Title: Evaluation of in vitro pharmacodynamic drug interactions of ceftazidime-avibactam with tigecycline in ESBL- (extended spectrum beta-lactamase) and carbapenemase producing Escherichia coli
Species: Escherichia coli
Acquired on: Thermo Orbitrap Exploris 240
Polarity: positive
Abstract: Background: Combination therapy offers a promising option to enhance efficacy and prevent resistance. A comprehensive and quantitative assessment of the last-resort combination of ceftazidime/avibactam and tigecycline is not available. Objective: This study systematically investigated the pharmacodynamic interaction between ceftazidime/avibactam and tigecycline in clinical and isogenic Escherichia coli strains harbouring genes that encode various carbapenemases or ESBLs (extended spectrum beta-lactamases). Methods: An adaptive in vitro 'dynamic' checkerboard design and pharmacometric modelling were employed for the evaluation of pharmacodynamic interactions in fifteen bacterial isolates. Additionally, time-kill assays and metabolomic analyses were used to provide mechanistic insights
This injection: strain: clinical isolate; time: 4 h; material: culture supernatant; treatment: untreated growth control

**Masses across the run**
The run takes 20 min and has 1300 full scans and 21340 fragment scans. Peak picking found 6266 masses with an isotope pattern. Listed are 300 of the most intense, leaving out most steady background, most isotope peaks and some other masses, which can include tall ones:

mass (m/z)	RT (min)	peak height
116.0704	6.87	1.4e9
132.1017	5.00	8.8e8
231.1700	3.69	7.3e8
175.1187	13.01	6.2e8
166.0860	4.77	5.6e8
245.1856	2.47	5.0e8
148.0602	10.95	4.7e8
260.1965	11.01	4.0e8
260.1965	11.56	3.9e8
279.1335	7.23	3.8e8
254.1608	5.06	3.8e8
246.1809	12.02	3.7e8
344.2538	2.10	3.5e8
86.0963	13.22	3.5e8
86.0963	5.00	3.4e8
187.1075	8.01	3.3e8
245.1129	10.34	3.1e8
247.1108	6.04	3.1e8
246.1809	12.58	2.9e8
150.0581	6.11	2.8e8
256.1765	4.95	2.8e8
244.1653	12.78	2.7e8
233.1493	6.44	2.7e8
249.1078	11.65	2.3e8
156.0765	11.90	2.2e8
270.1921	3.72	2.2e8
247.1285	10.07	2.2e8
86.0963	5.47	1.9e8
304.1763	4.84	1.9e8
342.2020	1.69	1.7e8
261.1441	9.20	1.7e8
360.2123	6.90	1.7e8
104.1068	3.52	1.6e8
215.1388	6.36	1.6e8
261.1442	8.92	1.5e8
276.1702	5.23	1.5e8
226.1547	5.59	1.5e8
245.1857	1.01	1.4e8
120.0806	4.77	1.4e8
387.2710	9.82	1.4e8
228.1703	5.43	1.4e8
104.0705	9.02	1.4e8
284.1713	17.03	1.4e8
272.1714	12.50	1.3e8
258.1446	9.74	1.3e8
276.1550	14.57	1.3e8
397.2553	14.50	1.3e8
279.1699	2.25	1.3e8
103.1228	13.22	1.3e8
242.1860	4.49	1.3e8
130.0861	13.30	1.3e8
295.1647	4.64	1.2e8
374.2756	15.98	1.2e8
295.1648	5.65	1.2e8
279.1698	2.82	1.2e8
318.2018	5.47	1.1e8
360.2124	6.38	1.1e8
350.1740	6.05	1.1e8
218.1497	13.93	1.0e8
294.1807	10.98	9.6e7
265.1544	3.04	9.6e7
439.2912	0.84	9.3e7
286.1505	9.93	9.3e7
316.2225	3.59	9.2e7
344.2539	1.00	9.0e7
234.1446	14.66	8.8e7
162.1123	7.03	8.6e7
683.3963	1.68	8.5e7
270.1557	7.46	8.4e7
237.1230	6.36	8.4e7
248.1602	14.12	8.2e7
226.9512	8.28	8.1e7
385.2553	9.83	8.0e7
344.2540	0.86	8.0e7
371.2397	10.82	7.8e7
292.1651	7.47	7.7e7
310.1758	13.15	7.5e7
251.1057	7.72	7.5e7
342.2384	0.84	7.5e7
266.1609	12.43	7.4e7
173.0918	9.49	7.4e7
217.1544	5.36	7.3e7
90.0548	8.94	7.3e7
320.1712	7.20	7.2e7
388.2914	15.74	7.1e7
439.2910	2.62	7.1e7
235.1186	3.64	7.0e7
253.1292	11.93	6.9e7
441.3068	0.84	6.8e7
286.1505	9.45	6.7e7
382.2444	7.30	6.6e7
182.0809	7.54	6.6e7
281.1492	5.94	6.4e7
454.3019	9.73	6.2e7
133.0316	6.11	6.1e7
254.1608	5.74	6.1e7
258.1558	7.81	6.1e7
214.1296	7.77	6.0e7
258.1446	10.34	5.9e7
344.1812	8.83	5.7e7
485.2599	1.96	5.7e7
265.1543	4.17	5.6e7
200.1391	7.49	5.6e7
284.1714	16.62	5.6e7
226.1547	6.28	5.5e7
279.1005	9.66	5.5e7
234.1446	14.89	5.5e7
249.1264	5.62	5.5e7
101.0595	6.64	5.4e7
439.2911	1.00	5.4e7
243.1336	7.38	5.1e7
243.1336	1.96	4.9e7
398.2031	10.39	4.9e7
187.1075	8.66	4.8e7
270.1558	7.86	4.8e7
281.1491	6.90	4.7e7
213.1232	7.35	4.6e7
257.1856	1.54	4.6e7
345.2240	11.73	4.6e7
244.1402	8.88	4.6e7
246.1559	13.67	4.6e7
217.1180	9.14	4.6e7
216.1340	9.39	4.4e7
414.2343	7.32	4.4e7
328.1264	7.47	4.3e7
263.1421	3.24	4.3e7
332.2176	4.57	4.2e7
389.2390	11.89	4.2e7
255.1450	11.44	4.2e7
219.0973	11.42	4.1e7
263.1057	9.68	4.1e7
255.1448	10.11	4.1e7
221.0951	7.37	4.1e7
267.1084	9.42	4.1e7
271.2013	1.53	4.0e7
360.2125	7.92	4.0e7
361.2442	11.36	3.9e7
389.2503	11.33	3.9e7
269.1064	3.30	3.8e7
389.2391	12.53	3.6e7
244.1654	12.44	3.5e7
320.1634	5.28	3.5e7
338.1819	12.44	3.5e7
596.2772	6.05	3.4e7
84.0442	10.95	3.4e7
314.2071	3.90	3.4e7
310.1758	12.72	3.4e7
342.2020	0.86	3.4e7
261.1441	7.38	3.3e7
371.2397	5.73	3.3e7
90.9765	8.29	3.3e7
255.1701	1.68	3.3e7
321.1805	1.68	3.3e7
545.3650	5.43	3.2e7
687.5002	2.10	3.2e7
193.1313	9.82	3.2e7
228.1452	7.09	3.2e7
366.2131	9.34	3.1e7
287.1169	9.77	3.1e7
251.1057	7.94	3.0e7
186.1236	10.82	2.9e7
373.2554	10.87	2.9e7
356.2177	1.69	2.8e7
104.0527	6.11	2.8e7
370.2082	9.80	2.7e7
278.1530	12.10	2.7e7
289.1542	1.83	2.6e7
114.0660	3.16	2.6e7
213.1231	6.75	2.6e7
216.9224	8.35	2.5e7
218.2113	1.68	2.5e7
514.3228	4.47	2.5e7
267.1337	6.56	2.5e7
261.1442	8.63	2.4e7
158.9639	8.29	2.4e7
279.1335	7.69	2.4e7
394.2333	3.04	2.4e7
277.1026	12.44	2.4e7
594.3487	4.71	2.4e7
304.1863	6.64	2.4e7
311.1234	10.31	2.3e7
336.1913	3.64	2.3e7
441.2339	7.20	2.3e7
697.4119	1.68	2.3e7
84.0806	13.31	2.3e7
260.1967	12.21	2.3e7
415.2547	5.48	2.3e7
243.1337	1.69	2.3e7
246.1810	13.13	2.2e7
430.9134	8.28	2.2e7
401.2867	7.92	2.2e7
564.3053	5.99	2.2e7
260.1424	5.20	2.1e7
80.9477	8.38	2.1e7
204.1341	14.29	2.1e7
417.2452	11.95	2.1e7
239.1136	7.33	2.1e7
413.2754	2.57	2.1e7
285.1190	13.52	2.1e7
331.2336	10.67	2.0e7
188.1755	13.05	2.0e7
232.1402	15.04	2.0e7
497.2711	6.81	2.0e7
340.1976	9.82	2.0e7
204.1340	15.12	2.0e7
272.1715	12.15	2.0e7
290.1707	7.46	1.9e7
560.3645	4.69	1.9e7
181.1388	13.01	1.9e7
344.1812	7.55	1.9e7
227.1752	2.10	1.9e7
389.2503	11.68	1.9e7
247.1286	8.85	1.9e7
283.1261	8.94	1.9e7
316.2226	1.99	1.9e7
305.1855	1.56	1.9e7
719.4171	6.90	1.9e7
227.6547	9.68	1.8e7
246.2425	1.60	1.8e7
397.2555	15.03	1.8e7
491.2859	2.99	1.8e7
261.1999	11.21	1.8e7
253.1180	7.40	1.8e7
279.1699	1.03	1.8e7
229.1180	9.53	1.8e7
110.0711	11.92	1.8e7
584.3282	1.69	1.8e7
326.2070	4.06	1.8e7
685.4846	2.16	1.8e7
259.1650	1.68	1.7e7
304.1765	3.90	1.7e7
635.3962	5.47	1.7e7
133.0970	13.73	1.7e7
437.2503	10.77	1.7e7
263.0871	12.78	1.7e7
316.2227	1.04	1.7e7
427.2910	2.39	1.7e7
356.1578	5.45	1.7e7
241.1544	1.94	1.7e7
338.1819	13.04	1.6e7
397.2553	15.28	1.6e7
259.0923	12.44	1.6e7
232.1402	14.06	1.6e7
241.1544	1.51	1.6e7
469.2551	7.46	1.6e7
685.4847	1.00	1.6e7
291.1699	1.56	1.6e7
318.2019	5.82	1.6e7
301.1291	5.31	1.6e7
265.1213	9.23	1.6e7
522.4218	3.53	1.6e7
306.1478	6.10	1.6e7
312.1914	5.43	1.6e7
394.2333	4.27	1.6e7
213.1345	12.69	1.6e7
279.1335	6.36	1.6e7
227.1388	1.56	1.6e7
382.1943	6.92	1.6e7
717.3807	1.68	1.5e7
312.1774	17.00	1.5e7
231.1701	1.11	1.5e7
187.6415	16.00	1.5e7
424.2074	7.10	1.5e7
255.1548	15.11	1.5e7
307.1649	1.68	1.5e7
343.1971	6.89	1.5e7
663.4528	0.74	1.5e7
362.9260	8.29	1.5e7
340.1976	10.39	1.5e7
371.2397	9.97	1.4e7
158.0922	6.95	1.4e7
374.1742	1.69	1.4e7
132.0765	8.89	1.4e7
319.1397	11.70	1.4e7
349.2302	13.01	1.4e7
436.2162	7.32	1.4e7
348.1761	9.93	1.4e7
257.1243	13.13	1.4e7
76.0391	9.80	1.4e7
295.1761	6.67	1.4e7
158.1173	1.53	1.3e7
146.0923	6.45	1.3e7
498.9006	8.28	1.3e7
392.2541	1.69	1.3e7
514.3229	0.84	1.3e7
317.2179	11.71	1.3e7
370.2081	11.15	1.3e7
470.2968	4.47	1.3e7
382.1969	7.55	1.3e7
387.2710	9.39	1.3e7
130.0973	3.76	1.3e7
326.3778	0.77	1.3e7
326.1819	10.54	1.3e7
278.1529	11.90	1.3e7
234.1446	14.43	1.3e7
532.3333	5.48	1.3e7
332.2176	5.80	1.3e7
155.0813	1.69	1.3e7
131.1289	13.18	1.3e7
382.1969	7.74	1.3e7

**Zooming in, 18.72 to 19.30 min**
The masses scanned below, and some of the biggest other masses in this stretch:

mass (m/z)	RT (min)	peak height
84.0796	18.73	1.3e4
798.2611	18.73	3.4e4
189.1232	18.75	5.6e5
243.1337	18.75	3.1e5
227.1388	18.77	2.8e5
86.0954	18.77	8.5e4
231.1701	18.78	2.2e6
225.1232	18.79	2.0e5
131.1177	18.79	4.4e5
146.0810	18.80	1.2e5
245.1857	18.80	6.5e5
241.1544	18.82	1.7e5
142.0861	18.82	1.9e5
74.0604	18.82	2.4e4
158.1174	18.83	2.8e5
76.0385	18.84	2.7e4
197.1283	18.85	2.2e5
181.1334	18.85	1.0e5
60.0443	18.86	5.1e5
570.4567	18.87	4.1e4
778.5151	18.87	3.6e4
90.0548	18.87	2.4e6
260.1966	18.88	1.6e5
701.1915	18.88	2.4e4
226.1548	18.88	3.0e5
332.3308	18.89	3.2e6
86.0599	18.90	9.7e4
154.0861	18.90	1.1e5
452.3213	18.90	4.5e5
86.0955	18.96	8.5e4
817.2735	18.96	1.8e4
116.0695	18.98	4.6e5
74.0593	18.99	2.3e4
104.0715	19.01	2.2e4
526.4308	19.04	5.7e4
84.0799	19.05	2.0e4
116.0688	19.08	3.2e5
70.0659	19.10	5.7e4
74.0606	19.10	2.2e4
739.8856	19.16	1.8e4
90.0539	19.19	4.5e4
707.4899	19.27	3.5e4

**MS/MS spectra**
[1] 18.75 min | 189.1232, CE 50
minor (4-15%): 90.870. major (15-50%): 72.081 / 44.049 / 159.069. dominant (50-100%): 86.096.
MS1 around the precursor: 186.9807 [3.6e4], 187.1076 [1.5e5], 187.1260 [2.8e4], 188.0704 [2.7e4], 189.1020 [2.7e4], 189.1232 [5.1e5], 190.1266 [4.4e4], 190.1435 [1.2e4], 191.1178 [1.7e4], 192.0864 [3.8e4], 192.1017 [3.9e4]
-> C8H17N2O3+; most likely C8H16N2O3 as [M+H]+. No structure assigned. (p = 0.97).
Peak formulas, by exact mass: 86.096 = C5H12N+ loss of C3H5NO3; 72.081 = C4H10N+ loss of C4H7NO3; 44.049 = C2H6N+ loss of C6H11NO3

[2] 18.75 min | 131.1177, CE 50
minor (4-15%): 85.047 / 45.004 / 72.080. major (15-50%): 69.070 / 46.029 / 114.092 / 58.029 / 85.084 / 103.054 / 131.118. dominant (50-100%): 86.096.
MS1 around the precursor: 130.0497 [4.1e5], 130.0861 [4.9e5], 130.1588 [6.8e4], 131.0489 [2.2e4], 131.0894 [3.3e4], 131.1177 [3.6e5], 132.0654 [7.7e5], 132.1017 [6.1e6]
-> C6H15N2O+; most likely C6H14N2O as [M+H]+. No structure assigned. (p = 0.97).
Peak formulas, by exact mass: 131.118 = C6H15N2O+ (precursor); 114.092 = C6H12NO+ loss of NH3; 86.096 = C5H12N+ loss of CH3NO; 72.080 = C4H10N+ loss of C2H5NO; 69.070 = C5H9+ loss of CH6N2O; 58.029 = C2H4NO+ loss of C4H11N; 46.029 = CH4NO+ loss of C5H11N
Candidates for C6H14N2O [M+H]+, with the chance of each: N-(5-aminopentyl)formamide, NCCCCCNC=O 0.45; not listed 0.55

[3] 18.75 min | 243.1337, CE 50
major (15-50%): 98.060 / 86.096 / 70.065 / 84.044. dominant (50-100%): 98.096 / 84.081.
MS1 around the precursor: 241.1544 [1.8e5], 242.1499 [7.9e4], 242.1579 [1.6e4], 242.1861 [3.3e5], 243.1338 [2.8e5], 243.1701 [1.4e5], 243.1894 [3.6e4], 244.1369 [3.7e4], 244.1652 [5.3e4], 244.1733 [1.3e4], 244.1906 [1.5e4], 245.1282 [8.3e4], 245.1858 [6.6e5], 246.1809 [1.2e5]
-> Ion formula C11H19N2O4+; adduct and structure open. (p = 0.99).
Peak formulas, by exact mass: 98.096 = C6H12N+ loss of C5H7NO4; 98.060 = C5H8NO+ loss of C6H11NO3; 86.096 = C5H12N+ loss of C6H7NO4; 84.081 = C5H10N+ loss of C6H9NO4; 84.044 = C4H6NO+ loss of C7H13NO3; 70.065 = C4H8N+ loss of C7H11NO4

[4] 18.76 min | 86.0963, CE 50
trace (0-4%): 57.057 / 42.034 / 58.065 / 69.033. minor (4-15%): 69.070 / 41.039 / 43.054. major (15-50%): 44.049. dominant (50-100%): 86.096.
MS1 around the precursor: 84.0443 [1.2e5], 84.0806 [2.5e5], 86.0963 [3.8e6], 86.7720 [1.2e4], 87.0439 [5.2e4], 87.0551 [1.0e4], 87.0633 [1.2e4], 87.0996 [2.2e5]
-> Ion formula C5H12N+; adduct and structure open. Possibly formed in the source. (p = 1.00).
Peak formulas, by exact mass: 86.096 = C5H12N+ (precursor); 69.070 = C5H9+ loss of NH3; 58.065 = C3H8N+ loss of C2H4; 44.049 = C2H6N+ loss of C3H6; 43.054 = C3H7+ loss of C2H5N; 42.034 = C2H4N+ loss of C3H8; 41.039 = C3H5+ loss of C2H7N

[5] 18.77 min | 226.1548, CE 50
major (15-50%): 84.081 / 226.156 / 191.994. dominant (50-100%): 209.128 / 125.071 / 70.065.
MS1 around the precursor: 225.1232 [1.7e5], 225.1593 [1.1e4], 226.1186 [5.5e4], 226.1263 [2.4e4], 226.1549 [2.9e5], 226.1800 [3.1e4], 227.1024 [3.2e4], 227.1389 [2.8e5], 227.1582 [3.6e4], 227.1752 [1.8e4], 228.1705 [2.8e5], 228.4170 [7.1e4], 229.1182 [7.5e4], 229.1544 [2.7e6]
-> C11H20N3O2+; most likely C11H19N3O2 as [M+H]+. No structure assigned. (p = 0.81). Likely class: Carboxylic acids and derivatives.
Peak formulas, by exact mass: 226.156 = C11H20N3O2+ (precursor); 209.128 = C11H17N2O2+ loss of NH3; 125.071 = C6H9N2O+ loss of C5H11NO; 84.081 = C5H10N+ loss of C6H10N2O2; 70.065 = C4H8N+ loss of C7H12N2O2

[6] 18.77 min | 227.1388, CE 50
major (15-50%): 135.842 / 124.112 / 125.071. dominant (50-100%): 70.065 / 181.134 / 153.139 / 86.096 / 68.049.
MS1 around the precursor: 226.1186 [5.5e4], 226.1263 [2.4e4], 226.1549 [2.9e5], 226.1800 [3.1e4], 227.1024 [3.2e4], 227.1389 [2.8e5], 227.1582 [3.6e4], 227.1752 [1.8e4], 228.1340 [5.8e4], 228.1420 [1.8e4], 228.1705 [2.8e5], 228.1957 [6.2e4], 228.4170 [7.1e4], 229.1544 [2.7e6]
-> C11H19N2O3+; most likely C11H18N2O3 as [M+H]+. No structure assigned. (p = 0.90).
Peak formulas, by exact mass: 181.134 = C10H17N2O+ loss of CH2O2; 153.139 = C9H17N2+ loss of C2H2O3; 125.071 = C6H9N2O+ loss of C5H10O2; 124.112 = C8H14N+ loss of C3H5NO3; 86.096 = C5H12N+ loss of C6H7NO3; 70.065 = C4H8N+ loss of C7H11NO3; 68.049 = C4H6N+ loss of C7H13NO3

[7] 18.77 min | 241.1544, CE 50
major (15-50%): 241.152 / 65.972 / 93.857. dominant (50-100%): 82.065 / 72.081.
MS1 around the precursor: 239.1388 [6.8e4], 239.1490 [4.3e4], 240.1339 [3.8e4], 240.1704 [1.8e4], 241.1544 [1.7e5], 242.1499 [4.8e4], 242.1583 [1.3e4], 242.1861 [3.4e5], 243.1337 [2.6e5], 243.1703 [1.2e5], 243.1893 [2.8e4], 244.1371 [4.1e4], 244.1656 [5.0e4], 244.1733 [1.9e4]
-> Ion formula C12H21N2O3+; adduct and structure open. (p = 0.94). Likely class: Carboxylic acids and derivatives.
Peak formulas, by exact mass: 241.152 = C12H21N2O3+ (precursor); 82.065 = C5H8N+ loss of C7H13NO3; 72.081 = C4H10N+ loss of C8H11NO3

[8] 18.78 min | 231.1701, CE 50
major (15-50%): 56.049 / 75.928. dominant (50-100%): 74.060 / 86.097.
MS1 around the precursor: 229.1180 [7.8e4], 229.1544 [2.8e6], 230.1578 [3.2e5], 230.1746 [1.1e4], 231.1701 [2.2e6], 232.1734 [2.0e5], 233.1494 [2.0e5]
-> C11H23N2O3+; most likely C11H22N2O3 as [M+H]+. No structure assigned. (p = 0.96).
Peak formulas, by exact mass: 86.097 = C5H12N+ loss of C6H11NO3; 74.060 = C3H8NO+ loss of C8H15NO2; 56.049 = C3H6N+ loss of C8H17NO3

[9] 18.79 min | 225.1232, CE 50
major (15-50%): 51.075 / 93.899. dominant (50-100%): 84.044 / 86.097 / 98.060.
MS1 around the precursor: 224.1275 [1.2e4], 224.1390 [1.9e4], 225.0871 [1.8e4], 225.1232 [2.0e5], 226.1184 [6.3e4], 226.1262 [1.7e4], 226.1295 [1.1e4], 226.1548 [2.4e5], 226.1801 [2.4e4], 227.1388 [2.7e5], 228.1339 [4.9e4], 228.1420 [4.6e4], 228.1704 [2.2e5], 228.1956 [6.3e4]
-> Ion formula C11H17N2O3+; adduct and structure open. (p = 0.93).
Peak formulas, by exact mass: 98.060 = C5H8NO+ loss of C6H9NO2; 86.097 = C5H12N+ loss of C6H5NO3; 84.044 = C4H6NO+ loss of C7H11NO2
Candidates for C11H18N2O4 [M+H-H2O]+, with the chance of each: Pyroglutamylleucine, CC(C)CC(NC(=O)C1CCC(=O)N1)C(=O)O 0.15; not listed 0.85

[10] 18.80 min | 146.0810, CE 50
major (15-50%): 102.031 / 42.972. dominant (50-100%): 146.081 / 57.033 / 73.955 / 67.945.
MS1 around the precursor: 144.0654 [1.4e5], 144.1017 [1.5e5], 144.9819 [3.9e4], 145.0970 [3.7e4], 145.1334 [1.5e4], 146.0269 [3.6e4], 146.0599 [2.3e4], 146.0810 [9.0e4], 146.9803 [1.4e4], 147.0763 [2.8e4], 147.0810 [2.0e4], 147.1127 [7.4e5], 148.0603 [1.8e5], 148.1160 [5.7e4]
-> Ion formula probably C6H12NO3+.

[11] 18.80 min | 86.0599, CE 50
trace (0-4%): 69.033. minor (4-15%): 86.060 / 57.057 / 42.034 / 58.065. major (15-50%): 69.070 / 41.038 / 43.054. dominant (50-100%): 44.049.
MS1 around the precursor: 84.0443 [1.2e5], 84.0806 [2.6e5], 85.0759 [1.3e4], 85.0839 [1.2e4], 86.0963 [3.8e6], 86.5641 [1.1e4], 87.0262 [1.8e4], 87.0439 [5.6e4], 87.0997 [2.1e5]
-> C4H8NO+; most likely C4H7NO as [M+H]+. No structure assigned. (p = 0.90) The spectrum may be mixed.
Peak formulas, by exact mass: 86.060 = C4H8NO+ (precursor); 58.065 = C3H8N+ loss of CO; 44.049 = C2H6N+ loss of C2H2O; 43.054 = C3H7+ loss of HNCO; 42.034 = C2H4N+ loss of C2H4O; 41.038 = C3H5+ loss of CH3NO
Candidates for C4H7NO [M+H]+, with the chance of each: pyrrolidin-3-one, O=C1CCNC1 0.10; 2-methylazetidin-3-one, CC1NCC1=O 0.03; not listed 0.87

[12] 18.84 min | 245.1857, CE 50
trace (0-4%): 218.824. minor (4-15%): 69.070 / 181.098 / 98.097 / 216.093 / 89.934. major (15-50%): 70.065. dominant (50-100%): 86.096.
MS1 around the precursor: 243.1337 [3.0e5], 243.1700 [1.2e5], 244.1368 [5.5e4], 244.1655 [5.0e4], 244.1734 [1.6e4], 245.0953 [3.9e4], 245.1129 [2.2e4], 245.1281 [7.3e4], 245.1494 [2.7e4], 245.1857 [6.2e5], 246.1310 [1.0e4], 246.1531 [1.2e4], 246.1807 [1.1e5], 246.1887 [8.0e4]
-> Tentatively H-Leu-Ile-OH, CCC(C)C(NC(=O)C(N)CC(C)C)C(=O)O or a related isomer (C12H24N2O3, [M+H]+). (p = 0.57).
Peak formulas, by exact mass: 98.097 = C6H12N+ loss of C6H13NO3; 86.096 = C5H12N+ loss of C7H13NO3; 70.065 = C4H8N+ loss of C8H17NO3; 69.070 = C5H9+ loss of C7H16N2O3

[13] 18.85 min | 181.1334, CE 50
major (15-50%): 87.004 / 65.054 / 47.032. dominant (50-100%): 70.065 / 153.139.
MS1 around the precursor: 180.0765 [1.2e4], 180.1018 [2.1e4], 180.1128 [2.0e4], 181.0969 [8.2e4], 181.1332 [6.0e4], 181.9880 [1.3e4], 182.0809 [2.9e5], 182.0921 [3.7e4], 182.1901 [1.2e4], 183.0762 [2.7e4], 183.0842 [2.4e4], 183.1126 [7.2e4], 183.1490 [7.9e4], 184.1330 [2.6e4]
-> C10H17N2O+; most likely C10H16N2O as [M+H]+. No structure assigned. (p = 0.76) The spectrum may be mixed.
Peak formulas, by exact mass: 153.139 = C9H17N2+ loss of CO; 70.065 = C4H8N+ loss of C6H9NO
Candidates for C10H16N2O [M+H]+, with the chance of each: 2-(3,4-dihydro-2H-pyrrol-4-yl)piperidine-1-carbaldehyde, O=CN1CCCCC1C1C=NCC1 0.14; Smipine, O=CN1CCCCC1C1=NCCC1 0.10; 6,9-diazatricyclo[7.3.0.02,6]dodecan-7-one, O=C1CN2CCCC2C2CCCN12 0.08; not listed 0.68

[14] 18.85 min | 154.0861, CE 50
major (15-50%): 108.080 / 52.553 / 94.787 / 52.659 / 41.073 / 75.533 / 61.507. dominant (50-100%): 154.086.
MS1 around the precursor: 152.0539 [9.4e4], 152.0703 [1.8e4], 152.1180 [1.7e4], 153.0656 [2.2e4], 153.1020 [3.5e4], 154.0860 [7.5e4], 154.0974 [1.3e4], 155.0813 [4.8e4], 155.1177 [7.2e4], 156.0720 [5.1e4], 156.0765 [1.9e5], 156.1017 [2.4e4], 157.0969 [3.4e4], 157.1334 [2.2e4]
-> Ion formula C8H12NO2+; adduct and structure open. A better scan would help confirm this. Some main peaks are unassigned, so the spectrum may be mixed.

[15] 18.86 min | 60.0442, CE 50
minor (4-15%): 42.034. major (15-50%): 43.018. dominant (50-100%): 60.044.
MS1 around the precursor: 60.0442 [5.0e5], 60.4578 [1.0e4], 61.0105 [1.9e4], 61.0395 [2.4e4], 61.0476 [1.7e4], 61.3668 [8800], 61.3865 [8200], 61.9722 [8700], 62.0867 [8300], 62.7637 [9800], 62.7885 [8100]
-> Ion formula C2H6NO+; adduct and structure open. Possibly formed in the source. (p = 0.99).
Peak formulas, by exact mass: 60.044 = C2H6NO+ (precursor); 43.018 = C2H3O+ loss of NH3; 42.034 = C2H4N+ loss of H2O

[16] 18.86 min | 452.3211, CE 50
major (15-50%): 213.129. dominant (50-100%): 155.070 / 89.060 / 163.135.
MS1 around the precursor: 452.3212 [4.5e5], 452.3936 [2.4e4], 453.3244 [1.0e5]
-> Ion formula C22H46NO8+; adduct and structure open. A better scan would help confirm this. (p = 0.94).
Peak formulas, by exact mass: 163.135 = C11H17N+•; 155.070 = C8H11O3+; 89.060 = C4H9O2+

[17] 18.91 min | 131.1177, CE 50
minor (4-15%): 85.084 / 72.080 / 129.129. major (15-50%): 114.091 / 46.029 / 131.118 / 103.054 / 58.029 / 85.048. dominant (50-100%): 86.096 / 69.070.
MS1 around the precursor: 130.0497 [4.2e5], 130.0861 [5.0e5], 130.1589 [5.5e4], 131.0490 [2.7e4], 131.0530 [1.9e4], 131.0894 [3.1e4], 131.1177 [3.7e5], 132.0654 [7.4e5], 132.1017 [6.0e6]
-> C6H15N2O+; most likely C6H14N2O as [M+H]+. No structure assigned. (p = 0.97). Likely class: Carboxylic acids and derivatives.
Peak formulas, by exact mass: 131.118 = C6H15N2O+ (precursor); 114.091 = C6H12NO+ loss of NH3; 86.096 = C5H12N+ loss of CH3NO; 72.080 = C4H10N+ loss of C2H5NO; 69.070 = C5H9+ loss of CH6N2O; 58.029 = C2H4NO+ loss of C4H11N; 46.029 = CH4NO+ loss of C5H11N
Candidates for C6H14N2O [M+H]+, with the chance of each: N-(5-aminopentyl)formamide, NCCCCCNC=O 0.45; not listed 0.55

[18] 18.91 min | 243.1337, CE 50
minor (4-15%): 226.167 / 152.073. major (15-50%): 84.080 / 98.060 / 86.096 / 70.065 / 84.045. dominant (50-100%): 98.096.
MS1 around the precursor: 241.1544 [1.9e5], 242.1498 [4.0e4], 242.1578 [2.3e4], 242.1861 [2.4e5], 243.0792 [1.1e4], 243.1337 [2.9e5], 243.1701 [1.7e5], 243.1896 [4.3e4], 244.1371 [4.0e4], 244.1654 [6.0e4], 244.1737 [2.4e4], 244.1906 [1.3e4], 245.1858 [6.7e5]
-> Ion formula C11H19N2O4+; adduct and structure open. (p = 0.99).
Peak formulas, by exact mass: 98.096 = C6H12N+ loss of C5H7NO4; 98.060 = C5H8NO+ loss of C6H11NO3; 86.096 = C5H12N+ loss of C6H7NO4; 84.080 = C5H10N+ loss of C6H9NO4; 84.045 = C4H6NO+ loss of C7H13NO3; 70.065 = C4H8N+ loss of C7H11NO4

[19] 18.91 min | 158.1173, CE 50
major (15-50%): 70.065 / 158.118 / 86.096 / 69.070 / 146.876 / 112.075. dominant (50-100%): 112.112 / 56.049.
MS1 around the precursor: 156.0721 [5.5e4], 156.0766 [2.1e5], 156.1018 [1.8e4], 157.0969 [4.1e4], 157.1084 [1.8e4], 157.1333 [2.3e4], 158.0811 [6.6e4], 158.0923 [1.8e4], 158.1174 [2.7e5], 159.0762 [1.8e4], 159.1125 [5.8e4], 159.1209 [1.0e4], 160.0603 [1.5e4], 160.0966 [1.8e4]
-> C8H16NO2+; most likely C8H15NO2 as [M+H]+. No structure assigned. (p = 0.84).
Peak formulas, by exact mass: 158.118 = C8H16NO2+ (precursor); 112.112 = C7H14N+ loss of CH2O2; 112.075 = C6H10NO+ loss of C2H6O; 86.096 = C5H12N+ loss of C3H4O2; 70.065 = C4H8N+ loss of C4H8O2; 69.070 = C5H9+ loss of C3H7NO2; 56.049 = C3H6N+ loss of C5H10O2
Candidates for C8H15NO2 [M+H]+, with the chance of each: 2-(ethenylamino)-4-methylpentanoic acid, C=CNC(CC(C)C)C(=O)O 0.06; 2-methyl-4-(2-methylpropyl)-1,3-oxazolidin-5-one, CC(C)CC1NC(C)OC1=O 0.04; not listed 0.90

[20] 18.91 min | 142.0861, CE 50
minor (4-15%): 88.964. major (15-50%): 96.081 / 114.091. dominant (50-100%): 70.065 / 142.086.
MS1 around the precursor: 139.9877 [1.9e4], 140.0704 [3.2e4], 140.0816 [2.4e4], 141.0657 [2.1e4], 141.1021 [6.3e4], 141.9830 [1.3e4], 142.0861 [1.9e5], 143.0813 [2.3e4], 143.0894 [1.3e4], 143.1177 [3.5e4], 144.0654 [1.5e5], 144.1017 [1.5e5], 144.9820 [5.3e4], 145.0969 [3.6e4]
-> Ion formula C7H12NO2+; adduct and structure open. (p = 1.00).
Peak formulas, by exact mass: 142.086 = C7H12NO2+ (precursor); 114.091 = C6H12NO+ loss of CO; 96.081 = C6H10N+ loss of CH2O2; 70.065 = C4H8N+ loss of C3H4O2
Candidates for C7H11NO2 [M+H]+, with the chance of each: CC1OC(=O)C2CCCN12 0.18; not listed 0.82

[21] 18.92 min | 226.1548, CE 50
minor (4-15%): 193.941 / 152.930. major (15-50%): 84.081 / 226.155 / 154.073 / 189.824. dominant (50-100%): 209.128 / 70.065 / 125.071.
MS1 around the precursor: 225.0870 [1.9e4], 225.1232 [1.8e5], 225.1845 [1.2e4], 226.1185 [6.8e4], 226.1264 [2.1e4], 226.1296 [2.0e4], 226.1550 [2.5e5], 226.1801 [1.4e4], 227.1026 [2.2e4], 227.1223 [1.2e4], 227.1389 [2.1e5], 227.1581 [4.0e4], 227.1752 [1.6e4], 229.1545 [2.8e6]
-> C11H20N3O2+; most likely C11H19N3O2 as [M+H]+. No structure assigned. (p = 0.81).
Peak formulas, by exact mass: 226.155 = C11H20N3O2+ (precursor); 209.128 = C11H17N2O2+ loss of NH3; 154.073 = C7H10N2O2+•; 125.071 = C6H9N2O+ loss of C5H11NO; 84.081 = C5H10N+ loss of C6H10N2O2; 70.065 = C4H8N+ loss of C7H12N2O2

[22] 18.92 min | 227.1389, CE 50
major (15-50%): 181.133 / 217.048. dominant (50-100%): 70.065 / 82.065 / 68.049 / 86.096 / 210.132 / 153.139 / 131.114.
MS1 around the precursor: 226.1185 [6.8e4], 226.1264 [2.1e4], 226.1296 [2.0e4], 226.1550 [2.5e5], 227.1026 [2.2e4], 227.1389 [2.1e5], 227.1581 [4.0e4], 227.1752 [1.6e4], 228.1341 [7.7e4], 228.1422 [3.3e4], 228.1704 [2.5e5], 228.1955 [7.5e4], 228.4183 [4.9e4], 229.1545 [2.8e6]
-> C11H19N2O3+; most likely C11H18N2O3 as [M+H]+. No structure assigned. (p = 0.92).
Peak formulas, by exact mass: 181.133 = C10H17N2O+ loss of CH2O2; 153.139 = C9H17N2+ loss of C2H2O3; 86.096 = C5H12N+ loss of C6H7NO3; 82.065 = C5H8N+ loss of C6H11NO3; 70.065 = C4H8N+ loss of C7H11NO3; 68.049 = C4H6N+ loss of C7H13NO3

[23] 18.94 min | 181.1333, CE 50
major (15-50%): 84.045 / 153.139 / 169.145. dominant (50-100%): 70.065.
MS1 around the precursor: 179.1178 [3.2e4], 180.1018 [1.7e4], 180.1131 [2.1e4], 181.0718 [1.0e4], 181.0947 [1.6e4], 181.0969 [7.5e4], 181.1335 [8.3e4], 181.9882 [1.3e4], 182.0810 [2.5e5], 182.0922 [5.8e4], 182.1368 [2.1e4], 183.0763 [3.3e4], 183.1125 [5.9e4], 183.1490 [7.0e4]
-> Ion formula C10H17N2O+; adduct and structure open. (p = 1.00).
Peak formulas, by exact mass: 153.139 = C9H17N2+ loss of CO; 84.045 = C4H6NO+ loss of C6H11N; 70.065 = C4H8N+ loss of C6H9NO

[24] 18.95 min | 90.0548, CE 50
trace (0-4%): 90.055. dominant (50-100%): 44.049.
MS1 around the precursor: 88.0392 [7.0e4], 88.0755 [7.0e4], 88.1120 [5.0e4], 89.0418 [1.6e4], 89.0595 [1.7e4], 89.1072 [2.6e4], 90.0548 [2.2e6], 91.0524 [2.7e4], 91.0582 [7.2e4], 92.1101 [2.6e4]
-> Ion formula C3H8NO2+; adduct and structure open. (p = 0.99).
Peak formulas, by exact mass: 90.055 = C3H8NO2+ (precursor); 44.049 = C2H6N+ loss of CH2O2
Candidates for C3H7NO2 [M+H]+, with the chance of each: Alanine, CC(N)C(=O)O 0.06; beta-Alanine, NCCC(=O)O 0.04; Sarcosine, CNCC(=O)O 0.03; not listed 0.87

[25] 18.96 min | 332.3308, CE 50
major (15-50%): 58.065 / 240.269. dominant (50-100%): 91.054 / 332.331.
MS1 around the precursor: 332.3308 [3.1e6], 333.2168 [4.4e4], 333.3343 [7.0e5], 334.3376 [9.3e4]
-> Ion formula C23H42N+; adduct and structure open. (p = 1.00).
Peak formulas, by exact mass: 332.331 = C23H42N+ (precursor); 240.269 = C16H34N+ loss of C7H8; 91.054 = C7H7+; 58.065 = C3H8N+

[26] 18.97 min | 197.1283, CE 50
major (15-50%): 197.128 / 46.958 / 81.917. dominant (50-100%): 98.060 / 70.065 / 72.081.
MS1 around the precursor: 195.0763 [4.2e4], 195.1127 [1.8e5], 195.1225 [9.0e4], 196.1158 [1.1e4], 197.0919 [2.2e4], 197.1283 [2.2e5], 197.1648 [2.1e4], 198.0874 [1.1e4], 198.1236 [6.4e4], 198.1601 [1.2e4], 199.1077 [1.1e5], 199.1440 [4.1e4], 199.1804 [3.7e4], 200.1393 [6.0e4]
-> Ion formula C10H17N2O2+; adduct and structure open. (p = 0.97).
Peak formulas, by exact mass: 197.128 = C10H17N2O2+ (precursor); 98.060 = C5H8NO+ loss of C5H9NO; 72.081 = C4H10N+ loss of C6H7NO2; 70.065 = C4H8N+ loss of C6H9NO2
Candidates for C10H18N2O3 [M+H-H2O]+, with the chance of each: Valylproline, CC(C)C(N)C(=O)N1CCCC1C(=O)O 0.29; not listed 0.71

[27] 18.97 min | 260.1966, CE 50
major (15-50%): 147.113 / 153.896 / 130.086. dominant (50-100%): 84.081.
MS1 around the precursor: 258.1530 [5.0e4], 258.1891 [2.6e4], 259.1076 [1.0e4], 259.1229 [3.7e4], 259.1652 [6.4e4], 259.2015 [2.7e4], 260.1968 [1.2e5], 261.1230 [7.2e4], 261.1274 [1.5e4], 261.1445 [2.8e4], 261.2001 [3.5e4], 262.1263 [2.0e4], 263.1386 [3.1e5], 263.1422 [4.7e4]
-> C12H26N3O3+; most likely C12H25N3O3 as [M+H]+. No structure assigned. (p = 0.90).
Peak formulas, by exact mass: 147.113 = C6H15N2O2+ loss of C6H11NO; 130.086 = C6H12NO2+ loss of C6H14N2O; 84.081 = C5H10N+ loss of C7H16N2O3
Candidates for C12H25N3O3 [M+H]+, with the chance of each: H-Lys-Leu-OH, CC(C)CC(NC(=O)C(N)CCCCN)C(=O)O 0.31; not listed 0.69

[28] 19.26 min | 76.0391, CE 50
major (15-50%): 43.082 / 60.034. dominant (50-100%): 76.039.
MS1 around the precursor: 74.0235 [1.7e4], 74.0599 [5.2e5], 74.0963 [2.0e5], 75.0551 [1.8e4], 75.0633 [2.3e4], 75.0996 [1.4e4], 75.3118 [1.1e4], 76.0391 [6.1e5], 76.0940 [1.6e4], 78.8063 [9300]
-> Ion formula probably C2H6NO2+. A better scan would help confirm this.

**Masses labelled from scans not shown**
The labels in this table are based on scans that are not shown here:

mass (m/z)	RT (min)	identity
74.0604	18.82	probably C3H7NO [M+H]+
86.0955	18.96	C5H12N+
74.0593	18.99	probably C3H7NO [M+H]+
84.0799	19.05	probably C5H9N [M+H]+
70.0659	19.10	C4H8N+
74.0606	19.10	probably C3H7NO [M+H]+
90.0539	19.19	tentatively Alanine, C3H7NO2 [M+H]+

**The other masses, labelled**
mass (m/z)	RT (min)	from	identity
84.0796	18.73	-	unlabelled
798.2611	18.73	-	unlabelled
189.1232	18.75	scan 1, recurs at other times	probably C8H16N2O3 [M+H]+ (perhaps background, or a peak's tail)
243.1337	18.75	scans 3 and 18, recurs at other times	C11H19N2O4+ (perhaps background, or a peak's tail)
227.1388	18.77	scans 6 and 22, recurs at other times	probably C11H18N2O3 [M+H]+ (perhaps background, or a peak's tail)
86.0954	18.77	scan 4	C5H12N+
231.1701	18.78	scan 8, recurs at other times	probably C11H22N2O3 [M+H]+ (perhaps background, or a peak's tail)
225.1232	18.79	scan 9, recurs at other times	C11H17N2O3+ (perhaps background, or a peak's tail)
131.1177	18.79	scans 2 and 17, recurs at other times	probably C6H14N2O [M+H]+ (perhaps background, or a peak's tail)
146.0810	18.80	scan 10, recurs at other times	tentatively C6H12NO3+ (perhaps background, or a peak's tail)
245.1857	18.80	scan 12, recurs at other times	tentatively H-Leu-Ile-OH or an isomer, C12H24N2O3 [M+H]+ (perhaps background, or a peak's tail)
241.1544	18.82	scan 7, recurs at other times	C12H21N2O3+ (perhaps background, or a peak's tail)
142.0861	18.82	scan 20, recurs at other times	C7H12NO2+ (perhaps background, or a peak's tail)
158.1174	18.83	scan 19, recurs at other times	probably C8H15NO2 [M+H]+ (perhaps background, or a peak's tail)
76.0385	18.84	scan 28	tentatively C2H6NO2+
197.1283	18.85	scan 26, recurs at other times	C10H17N2O2+ (perhaps background, or a peak's tail)
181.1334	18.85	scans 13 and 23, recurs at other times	probably C10H16N2O [M+H]+ (the spectrum may be mixed) (perhaps background, or a peak's tail)
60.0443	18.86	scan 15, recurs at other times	C2H6NO+ (perhaps background, or a peak's tail)
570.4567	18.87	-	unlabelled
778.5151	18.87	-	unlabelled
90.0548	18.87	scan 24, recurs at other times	C3H8NO2+ (perhaps background, or a peak's tail)
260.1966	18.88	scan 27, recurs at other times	probably C12H25N3O3 [M+H]+ (perhaps background, or a peak's tail)
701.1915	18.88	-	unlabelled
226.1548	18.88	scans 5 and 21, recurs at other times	probably C11H19N3O2 [M+H]+ (perhaps background, or a peak's tail)
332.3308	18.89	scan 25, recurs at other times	C23H42N+ (perhaps background, or a peak's tail)
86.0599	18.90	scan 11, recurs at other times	probably C4H7NO [M+H]+ (the spectrum may be mixed) (perhaps background, or a peak's tail)
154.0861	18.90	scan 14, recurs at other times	probably C8H12NO2+ (the spectrum may be mixed) (perhaps background, or a peak's tail)
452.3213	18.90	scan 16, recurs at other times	probably C22H46NO8+ (perhaps background, or a peak's tail)
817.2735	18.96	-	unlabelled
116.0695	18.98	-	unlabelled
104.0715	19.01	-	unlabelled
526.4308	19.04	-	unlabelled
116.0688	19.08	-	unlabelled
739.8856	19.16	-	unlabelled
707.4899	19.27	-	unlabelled